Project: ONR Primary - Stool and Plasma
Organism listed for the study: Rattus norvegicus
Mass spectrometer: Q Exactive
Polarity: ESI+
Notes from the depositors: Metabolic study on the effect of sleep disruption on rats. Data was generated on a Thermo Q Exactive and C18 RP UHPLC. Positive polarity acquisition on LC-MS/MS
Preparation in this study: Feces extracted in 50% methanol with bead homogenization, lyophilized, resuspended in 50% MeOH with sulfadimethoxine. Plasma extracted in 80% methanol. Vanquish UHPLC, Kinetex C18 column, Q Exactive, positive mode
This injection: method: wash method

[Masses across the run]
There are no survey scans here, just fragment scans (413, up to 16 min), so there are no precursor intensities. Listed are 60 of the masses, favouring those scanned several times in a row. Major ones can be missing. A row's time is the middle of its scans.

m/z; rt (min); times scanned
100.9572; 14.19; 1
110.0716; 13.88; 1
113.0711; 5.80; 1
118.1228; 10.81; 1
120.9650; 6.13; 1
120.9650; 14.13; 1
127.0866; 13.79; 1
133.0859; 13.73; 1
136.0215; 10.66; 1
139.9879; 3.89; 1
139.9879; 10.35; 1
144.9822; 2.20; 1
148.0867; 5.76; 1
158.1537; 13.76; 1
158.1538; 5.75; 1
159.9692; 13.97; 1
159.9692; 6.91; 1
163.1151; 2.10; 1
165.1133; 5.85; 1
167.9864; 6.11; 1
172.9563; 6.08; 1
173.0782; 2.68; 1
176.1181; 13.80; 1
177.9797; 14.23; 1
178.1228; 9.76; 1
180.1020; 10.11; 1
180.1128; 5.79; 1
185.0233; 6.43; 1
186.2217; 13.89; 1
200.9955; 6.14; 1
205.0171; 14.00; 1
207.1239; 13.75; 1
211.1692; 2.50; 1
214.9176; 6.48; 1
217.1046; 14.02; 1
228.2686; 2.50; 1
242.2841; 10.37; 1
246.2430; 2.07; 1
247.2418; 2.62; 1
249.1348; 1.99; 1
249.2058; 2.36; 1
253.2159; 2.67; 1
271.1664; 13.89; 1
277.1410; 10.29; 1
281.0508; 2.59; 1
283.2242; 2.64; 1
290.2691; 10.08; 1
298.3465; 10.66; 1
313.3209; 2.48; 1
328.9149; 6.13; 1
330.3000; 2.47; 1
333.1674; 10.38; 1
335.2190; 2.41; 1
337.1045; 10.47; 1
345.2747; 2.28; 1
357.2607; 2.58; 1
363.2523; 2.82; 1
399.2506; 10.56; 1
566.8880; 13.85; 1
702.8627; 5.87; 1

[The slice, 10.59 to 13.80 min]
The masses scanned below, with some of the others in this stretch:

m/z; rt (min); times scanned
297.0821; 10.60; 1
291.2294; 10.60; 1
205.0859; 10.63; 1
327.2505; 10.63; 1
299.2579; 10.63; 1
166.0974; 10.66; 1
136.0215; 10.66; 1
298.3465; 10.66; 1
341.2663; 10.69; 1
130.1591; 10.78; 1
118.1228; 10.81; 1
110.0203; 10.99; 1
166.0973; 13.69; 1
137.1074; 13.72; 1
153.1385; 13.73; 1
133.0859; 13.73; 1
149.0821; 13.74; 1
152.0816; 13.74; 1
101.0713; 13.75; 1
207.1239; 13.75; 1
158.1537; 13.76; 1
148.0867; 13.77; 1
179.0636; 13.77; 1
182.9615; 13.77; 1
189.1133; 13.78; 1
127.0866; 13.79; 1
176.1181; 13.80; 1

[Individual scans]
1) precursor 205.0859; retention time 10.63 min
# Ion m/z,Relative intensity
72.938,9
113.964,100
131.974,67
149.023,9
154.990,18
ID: Composition C12H13O3+; not identified further. A better scan would help confirm this. Much of the strong signal is not assigned to this ion.

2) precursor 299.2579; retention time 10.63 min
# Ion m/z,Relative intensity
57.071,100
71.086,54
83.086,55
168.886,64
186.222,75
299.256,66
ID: Likely formula C18H34O3 ([M+H]+, ion C18H35O3+).
Peak formulas, by exact mass: 299.256 C18H35O3+ precursor; 83.086 C6H11+; 71.086 C5H11+; 57.071 C4H9+

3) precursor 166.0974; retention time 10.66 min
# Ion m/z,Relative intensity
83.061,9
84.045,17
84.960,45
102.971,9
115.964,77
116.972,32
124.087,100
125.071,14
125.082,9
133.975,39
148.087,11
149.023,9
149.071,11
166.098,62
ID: Composition C8H12N3O+; not identified further. A better scan would help confirm this.

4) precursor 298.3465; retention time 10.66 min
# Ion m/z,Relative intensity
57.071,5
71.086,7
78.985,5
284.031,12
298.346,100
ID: Composition C20H44N+; not identified further.

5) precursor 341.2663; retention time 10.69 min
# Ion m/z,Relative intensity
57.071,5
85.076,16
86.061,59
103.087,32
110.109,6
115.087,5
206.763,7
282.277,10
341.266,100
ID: Low-mass fragments fit 115.087 C5H11N2O+, 103.087 C4H11N2O+, 86.061 C4H8NO+, 85.076 C4H9N2+, 57.071 C4H9+. Tentative formulas, best first: C16H33N6O2+ 0.10. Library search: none.

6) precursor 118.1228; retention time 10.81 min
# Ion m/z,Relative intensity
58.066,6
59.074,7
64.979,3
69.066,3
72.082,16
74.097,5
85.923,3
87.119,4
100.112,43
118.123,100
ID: Likely N,N-Diethylethanolamine, CCN(CC)CCO (C6H15NO, [M+H]+). Class: Organonitrogen compounds.
Peak formulas, by exact mass: 118.123 C6H16NO+ precursor; 100.112 C6H14N+ (H2O lost); 74.097 C4H12N+ (C2H4O lost); 72.082 C4H10N+ (C2H6O lost); 58.066 C3H8N+ (C3H8O lost)
Structure candidates for C6H15NO [M+H]+, most likely first: 87% N,N-Diethylethanolamine, CCN(CC)CCO; 13% not listed

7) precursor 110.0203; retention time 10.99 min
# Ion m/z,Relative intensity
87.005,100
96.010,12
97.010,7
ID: Reads as inorganic or metal-containing ion.

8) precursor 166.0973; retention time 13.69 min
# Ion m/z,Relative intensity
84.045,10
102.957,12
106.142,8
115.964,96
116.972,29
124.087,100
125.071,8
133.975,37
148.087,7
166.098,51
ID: Composition C8H12N3O+; not identified further. A better scan would help confirm this. Much of the strong signal is not assigned to this ion.

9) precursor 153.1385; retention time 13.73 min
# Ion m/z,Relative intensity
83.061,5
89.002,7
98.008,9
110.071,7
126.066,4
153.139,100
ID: Composition C9H17N2+; not identified further. A better scan would help confirm this.

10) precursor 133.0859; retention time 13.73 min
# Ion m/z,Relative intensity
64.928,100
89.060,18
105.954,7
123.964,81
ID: Likely formula C6H12O3 ([M+H]+, ion C6H13O3+). Much of the strong signal is not assigned to this ion.

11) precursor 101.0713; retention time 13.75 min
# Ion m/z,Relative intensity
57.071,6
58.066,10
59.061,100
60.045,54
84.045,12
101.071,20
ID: Tentative composition C4H9N2O+.
Peak formulas, by exact mass: 101.071 C4H9N2O+ precursor; 84.045 C4H6NO+ (NH3 lost); 60.045 C2H6NO+ (C2H3N lost); 59.061 C2H7N2+ (C2H2O lost); 58.066 C3H8N+ (HNCO lost)

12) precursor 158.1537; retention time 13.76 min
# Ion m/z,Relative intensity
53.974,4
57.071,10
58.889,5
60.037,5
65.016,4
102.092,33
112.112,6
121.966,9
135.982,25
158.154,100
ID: Likely formula C9H19NO ([M+H]+, ion C9H20NO+).

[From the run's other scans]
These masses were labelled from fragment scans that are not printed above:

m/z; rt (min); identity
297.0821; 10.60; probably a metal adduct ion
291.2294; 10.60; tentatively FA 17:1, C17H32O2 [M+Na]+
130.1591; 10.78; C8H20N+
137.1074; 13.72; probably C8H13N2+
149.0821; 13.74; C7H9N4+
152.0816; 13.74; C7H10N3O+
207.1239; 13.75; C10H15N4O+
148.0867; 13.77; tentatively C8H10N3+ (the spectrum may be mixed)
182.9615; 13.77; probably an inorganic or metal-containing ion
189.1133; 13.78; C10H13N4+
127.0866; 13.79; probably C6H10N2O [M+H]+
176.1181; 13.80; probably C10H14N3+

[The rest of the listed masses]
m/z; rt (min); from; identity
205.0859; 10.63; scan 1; probably C12H13O3+ (the spectrum may be mixed)
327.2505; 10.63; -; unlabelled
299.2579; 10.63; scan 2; probably C18H34O3 [M+H]+
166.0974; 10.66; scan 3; probably C8H12N3O+
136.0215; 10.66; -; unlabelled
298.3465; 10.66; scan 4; probably C20H44N+
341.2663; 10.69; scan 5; unlabelled
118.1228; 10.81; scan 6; likely N,N-Diethylethanolamine, C6H15NO [M+H]+, usually a lab contaminant
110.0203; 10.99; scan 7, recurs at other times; probably an inorganic or metal-containing ion (perhaps background, or a peak's tail)
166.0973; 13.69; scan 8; probably C8H12N3O+ (the spectrum may be mixed)
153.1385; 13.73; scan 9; probably C9H17N2+
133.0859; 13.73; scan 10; probably C6H12O3 [M+H]+ (the spectrum may be mixed)
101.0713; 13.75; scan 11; tentatively C4H9N2O+
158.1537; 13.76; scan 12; probably C9H19NO [M+H]+
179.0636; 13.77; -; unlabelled